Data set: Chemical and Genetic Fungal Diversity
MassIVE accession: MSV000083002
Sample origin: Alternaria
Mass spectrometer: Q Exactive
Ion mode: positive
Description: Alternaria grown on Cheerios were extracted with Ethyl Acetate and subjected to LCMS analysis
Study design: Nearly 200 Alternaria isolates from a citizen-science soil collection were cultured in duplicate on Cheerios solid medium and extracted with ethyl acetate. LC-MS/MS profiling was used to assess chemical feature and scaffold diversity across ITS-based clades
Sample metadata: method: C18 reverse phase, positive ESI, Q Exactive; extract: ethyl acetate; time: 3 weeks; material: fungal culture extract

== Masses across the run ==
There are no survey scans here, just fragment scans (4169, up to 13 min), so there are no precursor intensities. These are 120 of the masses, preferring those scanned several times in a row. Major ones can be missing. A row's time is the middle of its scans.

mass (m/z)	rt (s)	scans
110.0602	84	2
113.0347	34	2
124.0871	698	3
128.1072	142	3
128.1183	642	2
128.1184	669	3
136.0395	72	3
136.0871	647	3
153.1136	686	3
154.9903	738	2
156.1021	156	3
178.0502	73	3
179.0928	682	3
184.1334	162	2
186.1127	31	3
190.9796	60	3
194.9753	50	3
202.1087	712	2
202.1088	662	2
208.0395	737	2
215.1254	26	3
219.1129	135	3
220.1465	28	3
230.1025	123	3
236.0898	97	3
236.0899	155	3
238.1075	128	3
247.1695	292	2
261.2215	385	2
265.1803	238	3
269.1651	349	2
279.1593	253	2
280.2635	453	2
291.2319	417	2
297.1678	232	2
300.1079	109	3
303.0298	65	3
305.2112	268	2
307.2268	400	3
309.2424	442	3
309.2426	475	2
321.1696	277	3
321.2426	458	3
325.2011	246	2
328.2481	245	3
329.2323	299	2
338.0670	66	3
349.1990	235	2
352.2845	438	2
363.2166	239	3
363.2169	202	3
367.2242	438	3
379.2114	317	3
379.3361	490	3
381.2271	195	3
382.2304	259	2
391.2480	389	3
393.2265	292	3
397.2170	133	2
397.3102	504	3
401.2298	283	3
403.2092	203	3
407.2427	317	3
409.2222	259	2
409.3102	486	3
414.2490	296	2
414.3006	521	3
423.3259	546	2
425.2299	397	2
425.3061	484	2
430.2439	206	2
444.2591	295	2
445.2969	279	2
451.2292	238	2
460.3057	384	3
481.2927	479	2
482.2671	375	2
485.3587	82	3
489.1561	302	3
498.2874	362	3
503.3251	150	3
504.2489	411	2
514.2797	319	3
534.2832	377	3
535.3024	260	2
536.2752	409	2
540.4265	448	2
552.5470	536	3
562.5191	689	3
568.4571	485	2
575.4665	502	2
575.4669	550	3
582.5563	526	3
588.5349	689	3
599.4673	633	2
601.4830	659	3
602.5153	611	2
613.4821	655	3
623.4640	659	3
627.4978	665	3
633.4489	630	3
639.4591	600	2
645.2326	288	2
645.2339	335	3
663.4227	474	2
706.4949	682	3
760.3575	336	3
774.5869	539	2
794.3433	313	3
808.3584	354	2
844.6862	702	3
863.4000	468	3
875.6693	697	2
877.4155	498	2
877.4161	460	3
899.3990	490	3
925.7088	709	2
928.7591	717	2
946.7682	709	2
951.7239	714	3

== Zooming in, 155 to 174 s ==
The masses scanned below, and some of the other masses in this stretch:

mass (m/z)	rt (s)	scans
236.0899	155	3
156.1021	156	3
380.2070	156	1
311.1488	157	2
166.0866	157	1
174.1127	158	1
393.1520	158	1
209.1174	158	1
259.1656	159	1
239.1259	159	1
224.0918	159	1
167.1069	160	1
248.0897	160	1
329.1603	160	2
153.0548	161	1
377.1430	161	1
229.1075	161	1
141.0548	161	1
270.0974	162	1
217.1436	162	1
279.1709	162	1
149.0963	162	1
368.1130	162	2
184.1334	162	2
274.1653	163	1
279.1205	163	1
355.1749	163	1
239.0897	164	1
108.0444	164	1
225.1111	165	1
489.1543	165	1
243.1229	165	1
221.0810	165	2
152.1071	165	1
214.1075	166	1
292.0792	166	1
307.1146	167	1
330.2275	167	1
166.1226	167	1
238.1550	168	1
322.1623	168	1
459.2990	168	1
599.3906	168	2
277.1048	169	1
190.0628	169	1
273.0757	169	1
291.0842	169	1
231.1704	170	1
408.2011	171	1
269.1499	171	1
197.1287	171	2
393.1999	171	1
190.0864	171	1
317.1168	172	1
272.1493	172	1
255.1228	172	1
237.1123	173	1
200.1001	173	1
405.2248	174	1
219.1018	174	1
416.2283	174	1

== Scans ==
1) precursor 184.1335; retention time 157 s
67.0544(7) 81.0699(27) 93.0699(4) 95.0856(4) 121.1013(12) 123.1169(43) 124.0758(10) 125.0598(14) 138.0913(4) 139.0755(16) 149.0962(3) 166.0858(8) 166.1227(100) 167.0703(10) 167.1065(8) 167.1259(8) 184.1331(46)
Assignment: Composition C10H18NO2+; not identified further.
Peak formulas, by exact mass:
  67.0544 C5H7+
  81.0699 C6H9+
  123.1169 C9H15+ (CH3NO2 lost)
  124.0758 C7H10NO+ (C3H8O lost)
  125.0598 C7H9O2+ (C3H9N lost)
  139.0755 C8H11O2+ (C2H7N lost)
  166.1227 C10H16NO+ (H2O lost)
  167.1065 C10H15O2+ (NH3 lost)
  184.1331 C10H18NO2+ (precursor)

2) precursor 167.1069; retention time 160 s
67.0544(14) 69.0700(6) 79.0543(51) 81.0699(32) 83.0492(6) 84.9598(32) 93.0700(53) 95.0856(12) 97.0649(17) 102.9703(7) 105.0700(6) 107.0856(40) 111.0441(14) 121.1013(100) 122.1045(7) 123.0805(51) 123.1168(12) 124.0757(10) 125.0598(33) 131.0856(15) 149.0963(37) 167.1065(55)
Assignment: Composition C10H15O2+; not identified further.
Peak formulas, by exact mass:
  67.0544 C5H7+
  69.0700 C5H9+ (C5H6O2 lost)
  79.0543 C6H7+ (C4H8O2 lost)
  81.0699 C6H9+ (C4H6O2 lost)
  83.0492 C5H7O+ (C5H8O lost)
  93.0700 C7H9+ (C3H6O2 lost)
  95.0856 C7H11+ (C3H4O2 lost)
  97.0649 C6H9O+ (C4H6O lost)
  105.0700 C8H9+ (C2H6O2 lost)
  107.0856 C8H11+ (C2H4O2 lost)
  111.0441 C6H7O2+ (C4H8 lost)
  123.0805 C8H11O+ (C2H4O lost)
  123.1168 C9H15+ (CO2 lost)
  125.0598 C7H9O2+ (C3H6 lost)
  131.0856 C10H11+ (2 H2O lost)
  149.0963 C10H13O+ (H2O lost)
  167.1065 C10H15O2+ (precursor)

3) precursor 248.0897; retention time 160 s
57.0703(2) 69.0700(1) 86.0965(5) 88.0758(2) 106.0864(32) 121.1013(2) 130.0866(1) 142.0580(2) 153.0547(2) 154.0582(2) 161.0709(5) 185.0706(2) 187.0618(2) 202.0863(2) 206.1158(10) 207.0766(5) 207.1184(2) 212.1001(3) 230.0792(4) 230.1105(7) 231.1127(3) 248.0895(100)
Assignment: C11H15NNaO4+; most likely C11H15NO4 as [M+Na]+. No structure assigned. This scan alone may not settle the call.
Peak formulas, by exact mass:
  57.0703 C4H9+
  69.0700 C5H9+
  86.0965 C5H12N+
  88.0758 C4H10NO+
  106.0864 C4H12NO2+
  130.0866 C6H12NO2+
  153.0547 C8H9O3+ (C3H6NNaO lost)
  230.0792 C11H13NNaO3+ (H2O lost)
  248.0895 C11H15NNaO4+ (precursor)

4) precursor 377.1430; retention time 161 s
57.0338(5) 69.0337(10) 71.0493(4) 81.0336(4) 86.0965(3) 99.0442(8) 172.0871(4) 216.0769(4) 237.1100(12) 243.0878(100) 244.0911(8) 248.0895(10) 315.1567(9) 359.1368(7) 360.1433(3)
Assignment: Small ions: 99.0442 C5H7O2+, 69.0337 C4H5O+, 57.0338 C3H5O+.

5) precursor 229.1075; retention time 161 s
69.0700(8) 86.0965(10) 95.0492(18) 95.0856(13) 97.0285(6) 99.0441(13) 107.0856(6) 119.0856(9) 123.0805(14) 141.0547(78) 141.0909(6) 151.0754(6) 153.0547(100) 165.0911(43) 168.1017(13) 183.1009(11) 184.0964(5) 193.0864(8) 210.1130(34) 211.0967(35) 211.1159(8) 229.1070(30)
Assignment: Best formula C11H16O5 as [M+H]+; not identified further.
Peak formulas, by exact mass:
  69.0700 C5H9+
  95.0492 C6H7O+
  95.0856 C7H11+
  97.0285 C5H5O2+
  99.0441 C5H7O2+
  107.0856 C8H11+
  119.0856 C9H11+
  123.0805 C8H11O+
  141.0547 C7H9O3+ (C4H8O2 lost)
  141.0909 C8H13O2+ (C3H4O3 lost)
  151.0754 C9H11O2+ (C2H6O3 lost)
  153.0547 C8H9O3+ (C3H8O2 lost)
  165.0911 C10H13O2+ (CH2O2 + H2O lost)
  183.1009 C10H15O3+ (CH2O2 lost)
  193.0864 C11H13O3+ (2 H2O lost)
  211.0967 C11H15O4+ (H2O lost)
  229.1070 C11H17O5+ (precursor)

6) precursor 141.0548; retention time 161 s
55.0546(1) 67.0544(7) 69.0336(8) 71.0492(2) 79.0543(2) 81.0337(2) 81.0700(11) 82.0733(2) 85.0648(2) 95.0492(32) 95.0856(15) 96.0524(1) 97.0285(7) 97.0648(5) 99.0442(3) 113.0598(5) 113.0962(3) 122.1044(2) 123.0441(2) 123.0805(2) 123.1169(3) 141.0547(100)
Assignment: Composition C7H9O3+; not identified further.
Peak formulas, by exact mass:
  55.0546 C4H7+ (C3H2O3 lost)
  67.0544 C5H7+ (C2H2O3 lost)
  69.0336 C4H5O+ (C3H4O2 lost)
  71.0492 C4H7O+ (C3H2O2 lost)
  79.0543 C6H7+ (CH2O3 lost)
  81.0337 C5H5O+ (C2H4O2 lost)
  85.0648 C5H9O+ (C2O2 lost)
  95.0492 C6H7O+ (CH2O2 lost)
  97.0285 C5H5O2+ (C2H4O lost)
  97.0648 C6H9O+ (CO2 lost)
  99.0442 C5H7O2+ (C2H2O lost)
  113.0598 C6H9O2+ (CO lost)
  123.0441 C7H7O2+ (H2O lost)
  141.0547 C7H9O3+ (precursor)

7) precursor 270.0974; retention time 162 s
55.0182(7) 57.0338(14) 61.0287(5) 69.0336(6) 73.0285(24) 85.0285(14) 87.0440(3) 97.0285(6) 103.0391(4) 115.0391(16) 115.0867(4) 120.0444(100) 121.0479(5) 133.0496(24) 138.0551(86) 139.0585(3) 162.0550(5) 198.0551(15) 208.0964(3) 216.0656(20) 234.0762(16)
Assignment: C12H16NO6+; most likely C12H15NO6 as [M+H]+. No structure assigned. Likely class: Benzene and substituted derivatives.
Candidates for C12H15NO6 [M+H]+, with the chance of each:
  O=C(O)c1ccccc1NC1OC(CO)C(O)C1O, p=0.08
  2-[(3,4,5-trihydroxyoxan-2-yl)amino]benzoic acid, O=C(O)c1ccccc1NC1OCC(O)C(O)C1O, p=0.06
  none of these, p=0.86
Peak formulas, by exact mass:
  55.0182 C3H3O+
  57.0338 C3H5O+
  61.0287 C2H5O2+
  69.0336 C4H5O+
  73.0285 C3H5O2+
  85.0285 C4H5O2+
  97.0285 C5H5O2+
  115.0391 C5H7O3+
  120.0444 C7H6NO+
  133.0496 C5H9O4+
  138.0551 C7H8NO2+
  162.0550 C9H8NO2+
  198.0551 C12H8NO2+
  216.0656 C12H10NO3+ (3 H2O lost)
  234.0762 C12H12NO4+ (2 H2O lost)

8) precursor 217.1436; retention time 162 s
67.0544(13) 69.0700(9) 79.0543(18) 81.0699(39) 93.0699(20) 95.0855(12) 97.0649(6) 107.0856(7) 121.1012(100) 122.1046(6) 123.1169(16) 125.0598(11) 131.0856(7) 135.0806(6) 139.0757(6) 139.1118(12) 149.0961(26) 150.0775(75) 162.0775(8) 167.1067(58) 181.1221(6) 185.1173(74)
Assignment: C11H21O4+; most likely C11H20O4 as [M+H]+. No structure assigned.
Peak formulas, by exact mass:
  67.0544 C5H7+
  69.0700 C5H9+
  79.0543 C6H7+
  81.0699 C6H9+
  93.0699 C7H9+
  95.0855 C7H11+
  97.0649 C6H9O+
  107.0856 C8H11+
  123.1169 C9H15+ (C2H6O4 lost)
  131.0856 C10H11+
  135.0806 C9H11O+
  139.0757 C8H11O2+
  139.1118 C9H15O+ (C2H6O3 lost)
  149.0961 C10H13O+
  167.1067 C10H15O2+
  181.1221 C11H17O2+ (2 H2O lost)
  185.1173 C10H17O3+ (CH4O lost)

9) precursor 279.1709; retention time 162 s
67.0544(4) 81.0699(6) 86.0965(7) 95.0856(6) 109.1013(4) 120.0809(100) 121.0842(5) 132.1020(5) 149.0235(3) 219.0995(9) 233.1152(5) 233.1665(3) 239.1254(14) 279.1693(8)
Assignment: Tentatively H-Phe-Leu-OH, CC(C)CC(NC(=O)C(N)Cc1ccccc1)C(=O)O or a related isomer (C15H22N2O3, [M+H]+). Likely class: Carboxylic acids and derivatives.
Peak formulas, by exact mass:
  67.0544 C5H7+
  81.0699 C6H9+
  86.0965 C5H12N+
  95.0856 C7H11+
  120.0809 C8H10N+
  132.1020 C6H14NO2+
  279.1693 C15H23N2O3+ (precursor)

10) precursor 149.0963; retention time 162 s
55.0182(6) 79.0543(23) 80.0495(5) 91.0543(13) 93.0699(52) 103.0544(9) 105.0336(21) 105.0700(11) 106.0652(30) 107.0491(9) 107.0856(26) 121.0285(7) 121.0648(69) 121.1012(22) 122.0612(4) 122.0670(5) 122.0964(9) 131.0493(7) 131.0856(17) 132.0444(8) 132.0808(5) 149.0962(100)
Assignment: Composition C10H13O+; not identified further. Possibly formed in the source.
Peak formulas, by exact mass:
  55.0182 C3H3O+ (C7H10 lost)
  79.0543 C6H7+ (C4H6O lost)
  91.0543 C7H7+ (C3H6O lost)
  93.0699 C7H9+ (C3H4O lost)
  103.0544 C8H7+ (C2H6O lost)
  105.0336 C7H5O+ (C3H8 lost)
  105.0700 C8H9+ (C2H4O lost)
  107.0491 C7H7O+ (C3H6 lost)
  107.0856 C8H11+ (C2H2O lost)
  121.0648 C8H9O+ (C2H4 lost)
  131.0856 C10H11+ (H2O lost)
  149.0962 C10H13O+ (precursor)

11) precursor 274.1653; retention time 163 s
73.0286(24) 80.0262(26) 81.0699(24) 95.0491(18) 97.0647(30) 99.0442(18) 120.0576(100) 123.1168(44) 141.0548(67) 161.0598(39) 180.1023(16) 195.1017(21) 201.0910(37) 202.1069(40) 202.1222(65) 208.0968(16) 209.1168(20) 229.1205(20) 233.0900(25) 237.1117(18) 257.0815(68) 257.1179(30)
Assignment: Ion formula probably C13H24NO5+. This ion alone may not settle the call.
Peak formulas, by exact mass:
  73.0286 C3H5O2+
  80.0262 C5H4O+•
  81.0699 C6H9+
  95.0491 C6H7O+
  97.0647 C6H9O+
  99.0442 C5H7O2+
  120.0576 C8H8O+•
  123.1168 C9H15+
  141.0548 C7H9O3+
  161.0598 C10H9O2+
  180.1023 C10H14NO2+
  195.1017 C11H15O3+
  202.1069 C9H16NO4+ (C4H8O lost)
  202.1222 C13H16NO+
  208.0968 C11H14NO3+
  209.1168 C12H17O3+

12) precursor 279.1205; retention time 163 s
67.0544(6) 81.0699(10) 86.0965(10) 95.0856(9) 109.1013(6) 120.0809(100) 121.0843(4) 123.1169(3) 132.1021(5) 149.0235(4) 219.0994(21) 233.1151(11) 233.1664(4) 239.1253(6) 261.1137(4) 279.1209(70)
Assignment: Neutral losses: CH2O2 to 233.1151, C2H4O2 to 219.0994. Small ions: 120.0809 C8H10N+, 109.1013 C8H13+, 95.0856 C7H11+, 86.0965 C5H12N+, 81.0699 C6H9+, 67.0544 C5H7+.

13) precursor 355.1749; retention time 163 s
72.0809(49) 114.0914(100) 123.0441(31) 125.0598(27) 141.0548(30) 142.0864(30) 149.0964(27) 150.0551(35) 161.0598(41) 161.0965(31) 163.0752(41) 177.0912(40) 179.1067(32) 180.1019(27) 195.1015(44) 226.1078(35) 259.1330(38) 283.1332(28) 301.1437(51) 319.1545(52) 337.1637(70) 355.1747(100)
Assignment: Ion formula probably C18H27O7+.
Peak formulas, by exact mass:
  123.0441 C7H7O2+
  125.0598 C7H9O2+
  141.0548 C7H9O3+
  149.0964 C10H13O+
  161.0598 C10H9O2+
  161.0965 C11H13O+
  163.0752 C10H11O2+
  177.0912 C11H13O2+
  179.1067 C11H15O2+
  195.1015 C11H15O3+
  259.1330 C16H19O3+
  283.1332 C18H19O3+
  301.1437 C18H21O4+ (3 H2O lost)
  319.1545 C18H23O5+ (2 H2O lost)
  337.1637 C18H25O6+ (H2O lost)
  355.1747 C18H27O7+ (precursor)

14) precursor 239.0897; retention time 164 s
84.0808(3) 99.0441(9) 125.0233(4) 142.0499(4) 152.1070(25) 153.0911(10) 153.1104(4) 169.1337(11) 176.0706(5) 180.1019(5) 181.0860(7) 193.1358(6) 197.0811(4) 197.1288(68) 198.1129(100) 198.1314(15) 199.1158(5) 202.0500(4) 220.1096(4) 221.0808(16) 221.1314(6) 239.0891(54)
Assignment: Small ions: 99.0441 C5H7O2+.

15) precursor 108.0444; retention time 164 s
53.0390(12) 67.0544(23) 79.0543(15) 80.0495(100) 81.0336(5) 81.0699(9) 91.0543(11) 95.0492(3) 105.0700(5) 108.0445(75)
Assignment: Composition C6H6NO+; not identified further.
Peak formulas, by exact mass:
  53.0390 C4H5+ (C2HNO lost)
  80.0495 C5H6N+ (CO lost)
  81.0336 C5H5O+ (HCN lost)
  108.0445 C6H6NO+ (precursor)

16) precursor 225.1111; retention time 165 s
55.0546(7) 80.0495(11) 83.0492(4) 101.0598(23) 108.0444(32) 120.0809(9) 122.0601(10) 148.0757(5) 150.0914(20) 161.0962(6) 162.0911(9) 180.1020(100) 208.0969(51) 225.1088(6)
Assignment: Small ions: 150.0914 C9H12NO+, 120.0809 C8H10N+, 101.0598 C5H9O2+, 80.0495 C5H6N+, 55.0546 C4H7+.

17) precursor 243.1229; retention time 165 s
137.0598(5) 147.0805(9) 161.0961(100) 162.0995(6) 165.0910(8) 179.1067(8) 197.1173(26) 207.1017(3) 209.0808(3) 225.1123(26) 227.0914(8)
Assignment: C12H19O5+; most likely C12H18O5 as [M+H]+. No structure assigned.
Peak formulas, by exact mass:
  137.0598 C8H9O2+
  147.0805 C10H11O+
  161.0961 C11H13O+
  165.0910 C10H13O2+ (C2H6O3 lost)
  179.1067 C11H15O2+ (CH2O2 + H2O lost)
  197.1173 C11H17O3+ (CH2O2 lost)
  225.1123 C12H17O4+ (H2O lost)
  227.0914 C11H15O5+ (CH4 lost)

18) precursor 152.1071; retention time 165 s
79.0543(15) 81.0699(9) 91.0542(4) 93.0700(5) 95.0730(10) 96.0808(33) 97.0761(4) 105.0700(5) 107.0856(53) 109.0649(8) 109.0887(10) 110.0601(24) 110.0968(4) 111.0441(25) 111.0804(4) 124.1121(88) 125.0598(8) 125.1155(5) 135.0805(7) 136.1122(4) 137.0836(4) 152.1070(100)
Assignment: Composition C9H14NO+; not identified further.
Peak formulas, by exact mass:
  79.0543 C6H7+ (C3H7NO lost)
  81.0699 C6H9+ (C3H5NO lost)
  91.0542 C7H7+ (C2H7NO lost)
  93.0700 C7H9+ (C2H5NO lost)
  96.0808 C6H10N+ (C3H4O lost)
  105.0700 C8H9+ (CH5NO lost)
  107.0856 C8H11+ (CH3NO lost)
  109.0649 C7H9O+ (C2H5N lost)
  110.0601 C6H8NO+ (C3H6 lost)
  110.0968 C7H12N+ (C2H2O lost)
  111.0804 C7H11O+ (C2H3N lost)
  124.1121 C8H14N+ (CO lost)
  135.0805 C9H11O+ (NH3 lost)
  152.1070 C9H14NO+ (precursor)

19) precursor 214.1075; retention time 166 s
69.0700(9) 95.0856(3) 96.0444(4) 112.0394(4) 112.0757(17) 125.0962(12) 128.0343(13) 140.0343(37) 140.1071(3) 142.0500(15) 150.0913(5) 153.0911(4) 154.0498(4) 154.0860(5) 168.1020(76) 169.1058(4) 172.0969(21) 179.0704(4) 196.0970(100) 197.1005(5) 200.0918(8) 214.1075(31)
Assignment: C10H16NO4+; most likely C10H15NO4 as [M+H]+. No structure assigned.
Peak formulas, by exact mass:
  69.0700 C5H9+
  112.0757 C6H10NO+
  125.0962 C8H13O+ (C2H3NO3 lost)
  128.0343 C5H6NO3+ (C5H10O lost)
  140.0343 C6H6NO3+ (C4H10O lost)
  142.0500 C6H8NO3+ (C4H8O lost)
  150.0913 C9H12NO+ (CH2O2 + H2O lost)
  153.0911 C9H13O2+ (CH3NO2 lost)
  154.0860 C8H12NO2+ (C2H4O2 lost)
  168.1020 C9H14NO2+ (CH2O2 lost)
  172.0969 C8H14NO3+ (C2H2O lost)
  196.0970 C10H14NO3+ (H2O lost)
  200.0918 C9H14NO4+ (CH2 lost)
  214.1075 C10H16NO4+ (precursor)

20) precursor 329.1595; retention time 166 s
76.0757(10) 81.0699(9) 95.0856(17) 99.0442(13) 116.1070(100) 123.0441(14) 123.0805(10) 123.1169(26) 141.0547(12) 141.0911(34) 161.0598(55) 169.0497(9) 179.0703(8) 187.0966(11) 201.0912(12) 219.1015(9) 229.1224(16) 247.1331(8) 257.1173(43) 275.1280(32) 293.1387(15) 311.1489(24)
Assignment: C16H25O7+; most likely C16H24O7 as [M+H]+. No structure assigned.
Peak formulas, by exact mass:
  81.0699 C6H9+
  95.0856 C7H11+
  99.0442 C5H7O2+
  123.0441 C7H7O2+
  123.0805 C8H11O+
  123.1169 C9H15+
  141.0547 C7H9O3+
  141.0911 C8H13O2+
  161.0598 C10H9O2+
  169.0497 C8H9O4+
  179.0703 C10H11O3+
  187.0966 C9H15O4+
  201.0912 C13H13O2+
  219.1015 C13H15O3+
  229.1224 C15H17O2+
  247.1331 C15H19O3+
  257.1173 C16H17O3+
  275.1280 C16H19O4+ (3 H2O lost)
  293.1387 C16H21O5+ (2 H2O lost)
  311.1489 C16H23O6+ (H2O lost)

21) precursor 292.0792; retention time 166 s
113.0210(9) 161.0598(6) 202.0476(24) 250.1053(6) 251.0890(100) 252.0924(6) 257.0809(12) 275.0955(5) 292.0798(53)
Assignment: Appears at about the same time as scan 7, and together they fit one molecule, C12H15NO6, as [M+H]+ there and [M+Na]+ here. That would make the ion C12H15NNaO6+.

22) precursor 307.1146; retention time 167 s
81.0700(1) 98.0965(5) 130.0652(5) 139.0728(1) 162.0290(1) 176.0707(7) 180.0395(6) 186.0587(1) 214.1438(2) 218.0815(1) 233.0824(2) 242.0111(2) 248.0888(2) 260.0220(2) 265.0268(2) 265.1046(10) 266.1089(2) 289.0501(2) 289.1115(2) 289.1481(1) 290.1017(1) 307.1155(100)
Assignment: Ion formula probably C14H20NaO6+. This ion alone may not settle the call.

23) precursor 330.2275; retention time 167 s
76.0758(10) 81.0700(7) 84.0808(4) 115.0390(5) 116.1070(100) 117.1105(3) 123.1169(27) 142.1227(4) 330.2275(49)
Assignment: C17H32NO5+; most likely C17H31NO5 as [M+H]+. No structure assigned. Likely class: Fatty Acyls.
Candidates for C17H31NO5 [M+H]+, with the chance of each:
  COCCN1C(C)(C)CC(OC(=O)CCCC(=O)O)CC1(C)C (in silico), p=0.09
  COCCN1C(C)(C)CC(OC(=O)CCC(=O)OC)CC1(C)C (in silico), p=0.06
  none of these, p=0.85
Peak formulas, by exact mass:
  76.0758 C3H10NO+
  81.0700 C6H9+
  84.0808 C5H10N+
  115.0390 C5H7O3+
  116.1070 C6H14NO+
  123.1169 C9H15+
  142.1227 C8H16NO+
  330.2275 C17H32NO5+ (precursor)

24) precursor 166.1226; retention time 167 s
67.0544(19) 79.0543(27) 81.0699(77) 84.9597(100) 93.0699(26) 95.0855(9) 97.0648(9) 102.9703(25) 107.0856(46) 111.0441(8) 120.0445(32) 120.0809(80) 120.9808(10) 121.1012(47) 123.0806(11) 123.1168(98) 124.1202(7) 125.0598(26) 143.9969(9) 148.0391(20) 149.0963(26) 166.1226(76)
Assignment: Composition C10H16NO+; not identified further.
Peak formulas, by exact mass:
  67.0544 C5H7+ (C5H9NO lost)
  79.0543 C6H7+ (C4H9NO lost)
  81.0699 C6H9+ (C4H7NO lost)
  93.0699 C7H9+ (C3H7NO lost)
  95.0855 C7H11+ (C3H5NO lost)
  97.0648 C6H9O+ (C4H7N lost)
  107.0856 C8H11+ (C2H5NO lost)
  120.0809 C8H10N+ (C2H6O lost)
  123.0806 C8H11O+ (C2H5N lost)
  123.1168 C9H15+ (HNCO lost)
  149.0963 C10H13O+ (NH3 lost)
  166.1226 C10H16NO+ (precursor)

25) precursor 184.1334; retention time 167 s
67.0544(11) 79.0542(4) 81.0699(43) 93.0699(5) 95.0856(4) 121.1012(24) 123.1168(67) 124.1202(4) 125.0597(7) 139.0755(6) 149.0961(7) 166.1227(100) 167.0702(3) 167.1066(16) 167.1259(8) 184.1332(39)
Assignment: Composition C10H18NO2+; not identified further.
Peak formulas, by exact mass:
  67.0544 C5H7+
  81.0699 C6H9+
  93.0699 C7H9+ (C3H9NO2 lost)
  123.1168 C9H15+ (CH3NO2 lost)
  125.0597 C7H9O2+ (C3H9N lost)
  139.0755 C8H11O2+ (C2H7N lost)
  149.0961 C10H13O+ (H2O + NH3 lost)
  166.1227 C10H16NO+ (H2O lost)
  167.1066 C10H15O2+ (NH3 lost)
  184.1332 C10H18NO2+ (precursor)

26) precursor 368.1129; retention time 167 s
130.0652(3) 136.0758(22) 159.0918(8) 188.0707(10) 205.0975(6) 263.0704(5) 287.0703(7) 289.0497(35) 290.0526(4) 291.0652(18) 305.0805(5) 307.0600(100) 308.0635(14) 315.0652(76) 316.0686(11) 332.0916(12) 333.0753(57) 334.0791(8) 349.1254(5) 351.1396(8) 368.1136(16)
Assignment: C20H18NO6+; most likely C20H17NO6 as [M+H]+. No structure assigned.
Candidates for C20H17NO6 [M+H]+, with the chance of each:
  CC(O)C1(N)CC(=O)c2c(O)c3c(c(O)c2C1)C(=O)c1ccccc1C3=O (in silico), p=0.09
  CC(=O)C1Cc2c(O)c3c(c(O)c2C(N)(O)C1)C(=O)c1ccccc1C3=O, p=0.05
  NCC(=O)C1Cc2c(O)c3c(c(O)c2C(O)C1)C(=O)c1ccccc1C3=O, p=0.05
  none of these, p=0.81
Peak formulas, by exact mass:
  136.0758 C8H10NO+
  188.0707 C11H10NO2+
  263.0704 C17H11O3+
  287.0703 C19H11O3+
  291.0652 C18H11O4+ (C2H7NO2 lost)
  305.0805 C19H13O4+ (CH5NO2 lost)
  307.0600 C18H11O5+ (C2H7NO lost)
  315.0652 C20H11O4+ (2 H2O + NH3 lost)
  332.0916 C20H14NO4+ (2 H2O lost)
  333.0753 C20H13O5+ (H2O + NH3 lost)
  368.1136 C20H18NO6+ (precursor)

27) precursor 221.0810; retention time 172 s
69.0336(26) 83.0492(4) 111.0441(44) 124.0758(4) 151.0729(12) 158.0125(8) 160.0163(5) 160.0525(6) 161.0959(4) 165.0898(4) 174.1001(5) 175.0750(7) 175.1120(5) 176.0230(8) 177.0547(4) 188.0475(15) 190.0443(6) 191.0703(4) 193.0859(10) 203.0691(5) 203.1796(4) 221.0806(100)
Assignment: Composition C12H13O4+; not identified further.
Peak formulas, by exact mass:
  69.0336 C4H5O+
  83.0492 C5H7O+
  111.0441 C6H7O2+
  160.0525 C10H8O2+•
  175.0750 C11H11O2+ (CH2O2 lost)
  177.0547 C10H9O3+ (C2H4O lost)
  188.0475 C11H8O3+•
  191.0703 C11H11O3+ (CH2O lost)
  193.0859 C11H13O3+ (CO lost)
  221.0806 C12H13O4+ (precursor)

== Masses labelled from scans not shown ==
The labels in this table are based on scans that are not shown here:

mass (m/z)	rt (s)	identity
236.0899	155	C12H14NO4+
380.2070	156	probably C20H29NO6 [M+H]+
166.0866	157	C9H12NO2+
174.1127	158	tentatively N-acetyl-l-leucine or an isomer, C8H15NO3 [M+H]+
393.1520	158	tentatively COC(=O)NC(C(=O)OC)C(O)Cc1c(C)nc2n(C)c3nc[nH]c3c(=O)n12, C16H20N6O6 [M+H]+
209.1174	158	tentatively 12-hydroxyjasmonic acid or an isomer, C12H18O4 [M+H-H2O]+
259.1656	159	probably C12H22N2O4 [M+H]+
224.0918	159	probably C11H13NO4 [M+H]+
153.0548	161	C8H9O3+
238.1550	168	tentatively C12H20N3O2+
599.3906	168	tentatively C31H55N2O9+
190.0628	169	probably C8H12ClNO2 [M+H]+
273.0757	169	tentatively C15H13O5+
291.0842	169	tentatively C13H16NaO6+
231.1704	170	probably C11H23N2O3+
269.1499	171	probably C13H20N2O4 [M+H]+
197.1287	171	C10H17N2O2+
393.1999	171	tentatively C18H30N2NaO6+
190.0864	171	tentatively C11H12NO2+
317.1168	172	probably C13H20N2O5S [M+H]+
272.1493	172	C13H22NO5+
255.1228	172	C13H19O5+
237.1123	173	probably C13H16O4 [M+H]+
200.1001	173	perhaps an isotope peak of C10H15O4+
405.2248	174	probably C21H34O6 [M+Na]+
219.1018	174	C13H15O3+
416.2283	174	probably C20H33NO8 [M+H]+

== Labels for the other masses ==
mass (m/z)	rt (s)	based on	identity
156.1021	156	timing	probably [M+H-H2O]+ of the molecule that gives 174.1127 (tentatively N-acetyl-l-leucine or an isomer)
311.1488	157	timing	probably [M+H-H2O]+ of the molecule that gives 329.1603 (C16H24O7)
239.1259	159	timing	probably [M+Na]+ of the molecule that gives 217.1436 (C11H20O4)
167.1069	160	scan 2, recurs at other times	C10H15O2+ (perhaps background, or a peak's tail)
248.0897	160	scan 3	probably C11H15NO4 [M+Na]+
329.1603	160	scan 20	probably C16H24O7 [M+H]+
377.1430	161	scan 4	unassigned
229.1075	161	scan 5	probably C11H16O5 [M+H]+
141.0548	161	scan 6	C7H9O3+
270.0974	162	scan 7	probably C12H15NO6 [M+H]+
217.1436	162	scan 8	probably C11H20O4 [M+H]+
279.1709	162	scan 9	tentatively H-Phe-Leu-OH or an isomer, C15H22N2O3 [M+H]+
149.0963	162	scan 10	C10H13O+
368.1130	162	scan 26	probably C20H17NO6 [M+H]+
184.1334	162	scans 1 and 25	C10H18NO2+
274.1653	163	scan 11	tentatively C13H24NO5+
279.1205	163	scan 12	unassigned
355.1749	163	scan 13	tentatively C18H27O7+
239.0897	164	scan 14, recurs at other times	unassigned (perhaps background, or a peak's tail)
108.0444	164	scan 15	C6H6NO+
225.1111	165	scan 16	unassigned
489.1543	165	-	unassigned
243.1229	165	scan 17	probably C12H18O5 [M+H]+
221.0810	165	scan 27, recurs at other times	C12H13O4+ (perhaps background, or a peak's tail)
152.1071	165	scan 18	C9H14NO+
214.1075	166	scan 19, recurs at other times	probably C10H15NO4 [M+H]+ (perhaps background, or a peak's tail)
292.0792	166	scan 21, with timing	probably [M+Na]+ of the molecule that gives 270.0974 (C12H15NO6)
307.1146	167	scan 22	tentatively C14H20NaO6+
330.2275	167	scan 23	probably C17H31NO5 [M+H]+
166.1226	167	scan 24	C10H16NO+
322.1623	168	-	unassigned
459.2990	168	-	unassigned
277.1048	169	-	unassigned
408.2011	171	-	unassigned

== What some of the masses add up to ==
- At 158 s, 2 masses probably come from one molecule, tentatively N-acetyl-l-leucine or an isomer (C8H15NO3): 174.1127 [M+H]+ and 156.1021 [M+H-H2O]+.
- At 160 s, 2 masses probably come from one molecule, C16H24O7: 329.1603 [M+H]+ and 311.1488 [M+H-H2O]+.
- At 162 s, 2 masses probably come from one molecule, C12H15NO6: 270.0974 [M+H]+ and 292.0792 [M+Na]+.
- At 162 s, 2 masses probably come from one molecule, C11H20O4: 217.1436 [M+H]+ and 239.1259 [M+Na]+.